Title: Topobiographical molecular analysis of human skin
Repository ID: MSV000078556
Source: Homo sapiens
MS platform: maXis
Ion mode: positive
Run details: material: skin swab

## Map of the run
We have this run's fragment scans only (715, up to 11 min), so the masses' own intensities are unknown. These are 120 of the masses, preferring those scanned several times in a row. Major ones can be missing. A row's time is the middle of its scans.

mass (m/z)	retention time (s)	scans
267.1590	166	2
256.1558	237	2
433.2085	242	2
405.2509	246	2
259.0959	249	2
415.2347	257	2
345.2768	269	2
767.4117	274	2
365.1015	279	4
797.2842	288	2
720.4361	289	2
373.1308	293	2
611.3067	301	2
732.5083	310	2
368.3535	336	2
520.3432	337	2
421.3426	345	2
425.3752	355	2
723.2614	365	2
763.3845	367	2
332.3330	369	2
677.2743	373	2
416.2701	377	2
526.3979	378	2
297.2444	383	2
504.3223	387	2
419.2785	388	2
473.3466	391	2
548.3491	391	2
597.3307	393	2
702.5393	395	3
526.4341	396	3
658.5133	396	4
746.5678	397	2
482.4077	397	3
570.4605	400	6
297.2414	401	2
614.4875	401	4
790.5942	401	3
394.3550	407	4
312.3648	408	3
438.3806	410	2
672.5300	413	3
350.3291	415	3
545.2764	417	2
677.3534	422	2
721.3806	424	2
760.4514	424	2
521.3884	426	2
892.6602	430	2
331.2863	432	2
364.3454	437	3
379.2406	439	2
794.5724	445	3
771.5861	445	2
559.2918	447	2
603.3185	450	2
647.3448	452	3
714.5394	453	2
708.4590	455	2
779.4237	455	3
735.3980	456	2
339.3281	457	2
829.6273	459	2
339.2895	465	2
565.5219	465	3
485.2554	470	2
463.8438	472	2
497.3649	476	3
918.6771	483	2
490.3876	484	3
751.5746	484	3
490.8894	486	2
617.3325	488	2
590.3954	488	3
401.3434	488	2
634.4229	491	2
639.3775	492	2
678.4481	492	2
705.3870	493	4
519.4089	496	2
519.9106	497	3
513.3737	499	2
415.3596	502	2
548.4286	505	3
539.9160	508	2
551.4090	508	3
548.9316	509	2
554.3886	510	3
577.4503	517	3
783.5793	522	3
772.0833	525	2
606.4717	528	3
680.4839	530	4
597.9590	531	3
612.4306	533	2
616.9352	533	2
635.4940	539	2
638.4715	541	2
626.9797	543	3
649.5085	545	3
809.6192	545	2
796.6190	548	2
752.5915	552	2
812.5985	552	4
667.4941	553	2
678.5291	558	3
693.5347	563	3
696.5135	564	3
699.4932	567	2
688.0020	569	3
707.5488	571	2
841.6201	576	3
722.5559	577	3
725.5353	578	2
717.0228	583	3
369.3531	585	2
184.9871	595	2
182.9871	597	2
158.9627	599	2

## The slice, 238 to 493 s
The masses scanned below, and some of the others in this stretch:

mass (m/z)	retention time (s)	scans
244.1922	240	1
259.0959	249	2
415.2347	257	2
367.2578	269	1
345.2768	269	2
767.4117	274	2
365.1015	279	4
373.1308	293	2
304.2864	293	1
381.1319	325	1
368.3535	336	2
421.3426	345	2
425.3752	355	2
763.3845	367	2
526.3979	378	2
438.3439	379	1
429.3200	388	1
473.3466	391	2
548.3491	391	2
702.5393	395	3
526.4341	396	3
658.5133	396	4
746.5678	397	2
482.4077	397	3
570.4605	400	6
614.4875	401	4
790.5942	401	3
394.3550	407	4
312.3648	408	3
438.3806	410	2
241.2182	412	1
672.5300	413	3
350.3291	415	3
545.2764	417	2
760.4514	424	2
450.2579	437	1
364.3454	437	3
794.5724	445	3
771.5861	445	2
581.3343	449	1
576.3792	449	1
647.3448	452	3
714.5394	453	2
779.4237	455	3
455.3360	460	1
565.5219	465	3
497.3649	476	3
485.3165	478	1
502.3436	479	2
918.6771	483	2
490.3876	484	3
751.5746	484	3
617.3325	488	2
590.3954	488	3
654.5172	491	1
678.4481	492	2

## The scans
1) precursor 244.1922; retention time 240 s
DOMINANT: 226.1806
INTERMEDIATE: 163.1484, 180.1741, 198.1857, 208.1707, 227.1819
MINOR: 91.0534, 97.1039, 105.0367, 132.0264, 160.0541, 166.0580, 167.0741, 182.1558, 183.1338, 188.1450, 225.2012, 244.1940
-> Ion C13H26NO3+, likely [M+H]+ of C13H25NO3; structure open. Estimated probability 0.70.
Fragment ions: 226.1806 C13H24NO2+ | 208.1707 C13H22NO+ | 198.1857 C12H24NO+ | 180.1741 C12H22N+ | 163.1484 C12H19+ | 91.0534 C7H7+

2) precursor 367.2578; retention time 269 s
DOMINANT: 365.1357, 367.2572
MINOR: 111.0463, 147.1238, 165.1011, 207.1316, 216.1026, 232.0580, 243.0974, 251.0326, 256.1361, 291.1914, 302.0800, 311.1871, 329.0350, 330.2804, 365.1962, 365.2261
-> Ion formula probably C18H36N2NaO4+. This ion alone may not settle the call. Much of the strong signal is not assigned to this ion.

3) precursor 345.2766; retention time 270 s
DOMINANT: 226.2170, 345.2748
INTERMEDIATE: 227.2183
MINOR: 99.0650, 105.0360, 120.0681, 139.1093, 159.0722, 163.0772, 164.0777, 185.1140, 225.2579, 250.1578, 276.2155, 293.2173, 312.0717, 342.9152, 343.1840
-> [M+H]+ of C18H36N2O4; probably CCCCCCCCCCCC(=O)NCCN(CCO)CC(=O)O or a near isomer. Estimated probability 0.75.
Fragment ions: 345.2748 precursor | 226.2170 C14H28NO+

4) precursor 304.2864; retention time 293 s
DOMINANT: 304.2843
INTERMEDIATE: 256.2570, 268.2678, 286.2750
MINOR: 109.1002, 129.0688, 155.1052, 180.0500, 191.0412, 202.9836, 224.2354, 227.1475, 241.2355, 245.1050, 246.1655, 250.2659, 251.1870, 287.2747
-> Ion formula probably C17H38NO3+. This scan alone may not settle the call.

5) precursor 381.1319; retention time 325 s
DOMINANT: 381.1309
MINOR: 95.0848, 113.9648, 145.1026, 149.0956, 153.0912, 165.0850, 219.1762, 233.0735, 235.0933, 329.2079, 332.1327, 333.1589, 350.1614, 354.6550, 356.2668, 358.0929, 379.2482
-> Ion formula probably C20H22NaO6+. This ion alone may not settle the call.

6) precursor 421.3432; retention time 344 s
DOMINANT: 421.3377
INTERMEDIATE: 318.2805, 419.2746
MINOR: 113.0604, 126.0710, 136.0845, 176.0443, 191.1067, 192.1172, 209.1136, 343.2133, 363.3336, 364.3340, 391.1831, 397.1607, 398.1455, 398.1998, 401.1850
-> Ion formula probably C23H46N2NaO3+. This ion alone may not settle the call.

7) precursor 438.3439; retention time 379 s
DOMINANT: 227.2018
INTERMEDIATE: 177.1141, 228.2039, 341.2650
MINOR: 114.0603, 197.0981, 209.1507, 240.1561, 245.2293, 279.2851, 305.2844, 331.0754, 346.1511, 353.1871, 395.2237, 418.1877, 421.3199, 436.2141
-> Tentatively CCCCCCCCCCCC(=O)OCCOCCOCCOCCOCCO or a related isomer (C22H44O7, [M+NH4]+). This scan alone may not settle the call. Estimated probability 0.68.
Fragment ions: 341.2650 C20H37O4+ | 305.2844 C21H37O+ | 240.1561 C13H22NO3+ | 227.2018 C14H27O2+ | 209.1507 C13H21O2+

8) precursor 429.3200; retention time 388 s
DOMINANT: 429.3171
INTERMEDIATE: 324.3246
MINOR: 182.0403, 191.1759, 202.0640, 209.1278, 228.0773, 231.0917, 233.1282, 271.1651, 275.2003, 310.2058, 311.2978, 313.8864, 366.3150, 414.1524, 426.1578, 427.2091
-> Ion formula probably C22H46NaO6+. This ion alone may not settle the call.

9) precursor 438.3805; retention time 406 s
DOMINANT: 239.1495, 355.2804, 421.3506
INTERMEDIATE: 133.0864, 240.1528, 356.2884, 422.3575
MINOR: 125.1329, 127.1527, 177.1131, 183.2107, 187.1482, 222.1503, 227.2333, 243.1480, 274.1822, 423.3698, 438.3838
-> Ion C23H52NO6+, likely [M+NH4]+ of C23H48O6; structure open. This scan alone may not settle the call. Estimated probability 0.71.
Structure candidates for C23H48O6 [M+NH4]+, most likely first: 2-[2-[2-[2-(2-tridecoxyethoxy)ethoxy]ethoxy]ethoxy]ethanol, CCCCCCCCCCCCCOCCOCCOCCOCCOCCO, p=0.09 | CC(C)CCCCCCCCCCOCCOCCOCCOCCOCCO, p=0.03 | something else, p=0.88
Fragment ions: 421.3506 C23H49O6+ | 239.1495 C10H23O6+ | 227.2333 C15H31O+ | 187.1482 C14H19+ | 183.2107 C13H27+ | 125.1329 C9H17+

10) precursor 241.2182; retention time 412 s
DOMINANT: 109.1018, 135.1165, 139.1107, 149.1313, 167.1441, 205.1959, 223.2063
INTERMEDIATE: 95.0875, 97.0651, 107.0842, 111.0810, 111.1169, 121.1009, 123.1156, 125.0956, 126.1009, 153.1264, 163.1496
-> Ion C15H29O2+, likely [M+H]+ of C15H28O2; structure open. Estimated probability 0.71.
Fragment ions: 223.2063 C15H27O+ | 205.1959 C15H25+ | 167.1441 C11H19O+ | 153.1264 C10H17O+ | 139.1107 C9H15O+ | 125.0956 C8H13O+ | 123.1156 C9H15+ | 121.1009 C9H13+ | 111.1169 C8H15+ | 111.0810 C7H11O+ | 109.1018 C8H13+ | 107.0842 C8H11+ | 97.0651 C6H9O+

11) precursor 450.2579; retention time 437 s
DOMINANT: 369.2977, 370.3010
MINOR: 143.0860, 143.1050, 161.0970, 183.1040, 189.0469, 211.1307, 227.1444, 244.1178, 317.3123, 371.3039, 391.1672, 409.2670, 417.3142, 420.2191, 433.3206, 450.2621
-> Tentatively 2-[2-(2-tetradecoxyethoxy)ethoxy]ethyl hydrogen sulfate, CCCCCCCCCCCCCCOCCOCCOCCOS(=O)(=O)O or a related isomer (C20H42O7S, [M+Na]+). The selected precursor is its M+1 isotope peak. Estimated probability 0.61.

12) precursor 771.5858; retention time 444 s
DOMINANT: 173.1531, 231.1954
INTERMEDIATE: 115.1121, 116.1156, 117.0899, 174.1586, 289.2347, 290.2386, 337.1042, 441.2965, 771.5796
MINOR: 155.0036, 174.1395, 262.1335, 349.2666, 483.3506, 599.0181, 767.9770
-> Ion formula probably C40H83O13+. This scan alone may not settle the call. Estimated probability 0.79.
Structure candidates for C40H82O13 [M+H]+, most likely first: CCCCOC(C)COC(C)COC(C)COC(C)COC(C)COC(C)COC(C)COC(C)COC(C)COC(C)COC(C)COC(C)CO, p=0.15 | CCCCOCC(C)OCC(C)OCC(C)OCC(C)OCC(C)OCC(C)OCC(C)OCC(C)OCC(C)OCC(C)OCC(C)OCC(C)O, p=0.10 | CCCCOCCCOCCCOCCCOCCCOCCCOCCCOCCCOCCCOCCCOCCCOCCCOCCCO, p=0.03 | something else, p=0.72
Fragment ions: 771.5796 precursor | 483.3506 C24H51O9+ | 289.2347 C16H33O4+ | 231.1954 C13H27O3+ | 173.1531 C10H21O2+ | 117.0899 C6H13O2+ | 115.1121 C7H15O+

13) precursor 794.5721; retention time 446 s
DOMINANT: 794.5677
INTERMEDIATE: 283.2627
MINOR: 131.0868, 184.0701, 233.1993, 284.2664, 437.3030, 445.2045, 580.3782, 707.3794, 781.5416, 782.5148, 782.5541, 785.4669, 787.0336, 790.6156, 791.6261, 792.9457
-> Ion formula probably C45H81NO8P+.

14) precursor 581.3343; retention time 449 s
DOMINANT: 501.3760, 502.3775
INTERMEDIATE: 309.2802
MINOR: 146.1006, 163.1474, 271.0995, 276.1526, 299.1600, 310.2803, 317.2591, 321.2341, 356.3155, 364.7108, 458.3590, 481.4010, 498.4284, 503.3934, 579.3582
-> Tentatively CCCCCCCCCCCCCCOCCOCCOCCOCCOCCOCCOS(=O)(=O)O or a related isomer (C26H54O10S, [M+Na]+). Estimated probability 0.59. Likely class: Organic sulfuric acids and derivatives. This scan alone may not settle the call.
Fragment ions: 501.3760 C26H54NaO7+ | 309.2802 C20H37O2+ | 163.1474 C12H19+

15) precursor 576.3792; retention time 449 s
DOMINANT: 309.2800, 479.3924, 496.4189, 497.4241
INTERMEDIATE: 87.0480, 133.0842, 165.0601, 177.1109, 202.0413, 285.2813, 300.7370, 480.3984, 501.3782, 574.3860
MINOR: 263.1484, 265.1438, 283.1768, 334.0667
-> Appears at about the same time as scan 14, and together they fit one molecule, C26H54O10S, as [M+Na]+ there and [M+NH4]+ here. So this ion is probably C26H58NO10S+.

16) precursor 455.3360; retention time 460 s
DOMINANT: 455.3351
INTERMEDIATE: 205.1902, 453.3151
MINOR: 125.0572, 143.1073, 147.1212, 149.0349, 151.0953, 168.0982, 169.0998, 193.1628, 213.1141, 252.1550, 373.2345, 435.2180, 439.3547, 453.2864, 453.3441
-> Ion formula probably C24H48NaO6+. This ion alone may not settle the call.

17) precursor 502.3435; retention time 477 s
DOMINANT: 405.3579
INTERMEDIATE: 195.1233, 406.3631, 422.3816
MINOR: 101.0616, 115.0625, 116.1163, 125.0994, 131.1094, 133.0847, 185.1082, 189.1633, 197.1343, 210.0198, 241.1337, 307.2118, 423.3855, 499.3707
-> Tentatively CCCCCCCCCCCCCCCOCCOCCOCCOCCOS(=O)(=O)O or a related isomer (C23H48O8S, [M+NH4]+). Estimated probability 0.51.
Fragment ions: 405.3579 C23H49O5+ | 195.1233 C8H19O5+ | 133.0847 C6H13O3+

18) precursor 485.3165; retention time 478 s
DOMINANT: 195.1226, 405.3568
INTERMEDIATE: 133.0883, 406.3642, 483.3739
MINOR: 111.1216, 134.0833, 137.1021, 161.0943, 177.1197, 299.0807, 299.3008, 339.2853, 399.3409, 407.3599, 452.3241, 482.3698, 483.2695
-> Appears at about the same time as scan 17, and together they fit one molecule, C23H48O8S, as [M+NH4]+ there and [M+H]+ here. So this ion is probably C23H49O8S+.
Structure candidates for C23H48O8S [M+H]+, most likely first: CCCCCCCCCCCCCCCOCCOCCOCCOCCOS(=O)(=O)O, p=0.42 | something else, p=0.58
Fragment ions: 405.3568 C23H49O5+ | 339.2853 C21H39O3+ | 195.1226 C8H19O5+ | 161.0943 C11H13O+

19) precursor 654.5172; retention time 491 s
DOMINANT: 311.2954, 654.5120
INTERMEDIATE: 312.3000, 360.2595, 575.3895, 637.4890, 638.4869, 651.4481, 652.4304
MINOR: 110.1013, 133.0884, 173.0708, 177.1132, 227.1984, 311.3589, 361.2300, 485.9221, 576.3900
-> [M+NH4]+ of C34H68O10; probably CCCCCCCCCCCCCCCCCC(=O)OCCOCCOCCOCCOCCOCCOCCOCCO or a near isomer. Estimated probability 0.70.
Fragment ions: 654.5120 precursor | 638.4869 C33H68NO10+ | 637.4890 C34H69O10+ | 311.2954 C20H39O2+ | 227.1984 C14H27O2+

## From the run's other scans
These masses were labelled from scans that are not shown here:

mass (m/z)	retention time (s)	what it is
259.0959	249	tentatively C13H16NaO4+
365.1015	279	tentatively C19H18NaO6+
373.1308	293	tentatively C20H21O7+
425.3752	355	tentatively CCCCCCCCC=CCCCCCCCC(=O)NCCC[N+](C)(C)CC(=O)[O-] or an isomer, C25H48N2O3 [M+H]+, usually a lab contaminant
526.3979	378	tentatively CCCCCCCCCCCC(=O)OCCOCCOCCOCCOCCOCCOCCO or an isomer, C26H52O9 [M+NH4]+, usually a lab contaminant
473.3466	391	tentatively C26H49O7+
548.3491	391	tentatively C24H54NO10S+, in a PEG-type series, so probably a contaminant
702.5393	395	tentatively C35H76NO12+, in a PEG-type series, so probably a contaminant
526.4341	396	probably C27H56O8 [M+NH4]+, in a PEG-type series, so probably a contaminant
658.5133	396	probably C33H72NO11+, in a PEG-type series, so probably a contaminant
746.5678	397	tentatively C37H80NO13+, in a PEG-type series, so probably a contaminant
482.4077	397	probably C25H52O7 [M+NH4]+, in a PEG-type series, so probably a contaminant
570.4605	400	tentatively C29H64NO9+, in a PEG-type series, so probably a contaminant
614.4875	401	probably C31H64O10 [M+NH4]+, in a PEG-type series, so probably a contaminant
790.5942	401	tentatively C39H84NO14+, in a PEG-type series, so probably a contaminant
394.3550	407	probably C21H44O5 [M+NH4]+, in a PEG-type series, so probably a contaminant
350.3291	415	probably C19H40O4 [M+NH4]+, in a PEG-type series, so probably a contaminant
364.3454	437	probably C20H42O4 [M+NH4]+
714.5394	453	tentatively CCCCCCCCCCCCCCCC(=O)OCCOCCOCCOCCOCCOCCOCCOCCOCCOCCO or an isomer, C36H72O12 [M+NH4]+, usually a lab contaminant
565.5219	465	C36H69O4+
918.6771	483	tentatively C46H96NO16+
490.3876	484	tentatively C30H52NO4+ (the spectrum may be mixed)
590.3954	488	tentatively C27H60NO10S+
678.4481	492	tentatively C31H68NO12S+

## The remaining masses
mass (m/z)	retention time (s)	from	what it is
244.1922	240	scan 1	probably C13H25NO3 [M+H]+
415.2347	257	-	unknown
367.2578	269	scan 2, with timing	probably [M+Na]+ of the molecule that gives 345.2768 (likely CCCCCCCCCCCC(=O)NCCN(CCO)CC(=O)O or an isomer), usually a lab contaminant
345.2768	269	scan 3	likely CCCCCCCCCCCC(=O)NCCN(CCO)CC(=O)O or an isomer, C18H36N2O4 [M+H]+, usually a lab contaminant
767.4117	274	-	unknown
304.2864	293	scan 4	tentatively C17H38NO3+
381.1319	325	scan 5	tentatively C20H22NaO6+
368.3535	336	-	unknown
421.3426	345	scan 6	tentatively C23H46N2NaO3+
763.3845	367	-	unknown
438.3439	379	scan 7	tentatively CCCCCCCCCCCC(=O)OCCOCCOCCOCCOCCO or an isomer, C22H44O7 [M+NH4]+, usually a lab contaminant
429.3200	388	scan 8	tentatively C22H46NaO6+
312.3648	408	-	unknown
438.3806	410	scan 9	probably C23H48O6 [M+NH4]+, in a PEG-type series, so probably a contaminant
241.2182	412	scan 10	probably C15H28O2 [M+H]+
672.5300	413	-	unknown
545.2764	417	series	probably an ethoxylated polymer, one of a series with steps of C2H4O
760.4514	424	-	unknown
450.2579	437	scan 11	perhaps an isotope peak of C20H42NaO7S+
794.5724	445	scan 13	tentatively C45H81NO8P+
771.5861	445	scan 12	tentatively C40H83O13+
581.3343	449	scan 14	tentatively CCCCCCCCCCCCCCOCCOCCOCCOCCOCCOCCOS(=O)(=O)O or an isomer, C26H54O10S [M+Na]+, usually a lab contaminant
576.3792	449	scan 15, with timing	probably [M+NH4]+ of the molecule that gives 581.3343 (tentatively CCCCCCCCCCCCCCOCCOCCOCCOCCOCCOCCOS(=O)(=O)O or an isomer), usually a lab contaminant
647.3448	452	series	probably an ethoxylated polymer, one of a series with steps of C2H4O
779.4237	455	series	probably an ethoxylated polymer, one of a series with steps of C2H4O
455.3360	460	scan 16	tentatively C24H48NaO6+
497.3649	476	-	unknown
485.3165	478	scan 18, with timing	probably [M+H]+ of the molecule that gives 502.3436 (tentatively CCCCCCCCCCCCCCCOCCOCCOCCOCCOS(=O)(=O)O or an isomer), usually a lab contaminant
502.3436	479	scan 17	tentatively CCCCCCCCCCCCCCCOCCOCCOCCOCCOS(=O)(=O)O or an isomer, C23H48O8S [M+NH4]+, usually a lab contaminant
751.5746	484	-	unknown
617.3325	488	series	probably an ethoxylated polymer, one of a series with steps of C2H4O
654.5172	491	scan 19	likely CCCCCCCCCCCCCCCCCC(=O)OCCOCCOCCOCCOCCOCCOCCOCCO or an isomer, C34H68O10 [M+NH4]+, usually a lab contaminant

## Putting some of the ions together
- At 269 s, 2 masses probably come from one molecule, likely CCCCCCCCCCCC(=O)NCCN(CCO)CC(=O)O or an isomer (C18H36N2O4), usually a lab contaminant: 345.2768 [M+H]+ and 367.2578 [M+Na]+.
- At 449 s, 2 masses probably come from one molecule, tentatively CCCCCCCCCCCCCCOCCOCCOCCOCCOCCOCCOS(=O)(=O)O or an isomer (C26H54O10S), usually a lab contaminant: 581.3343 [M+Na]+ and 576.3792 [M+NH4]+.
- At 479 s, 2 masses probably come from one molecule, tentatively CCCCCCCCCCCCCCCOCCOCCOCCOCCOS(=O)(=O)O or an isomer (C23H48O8S), usually a lab contaminant: 502.3436 [M+NH4]+ and 485.3165 [M+H]+.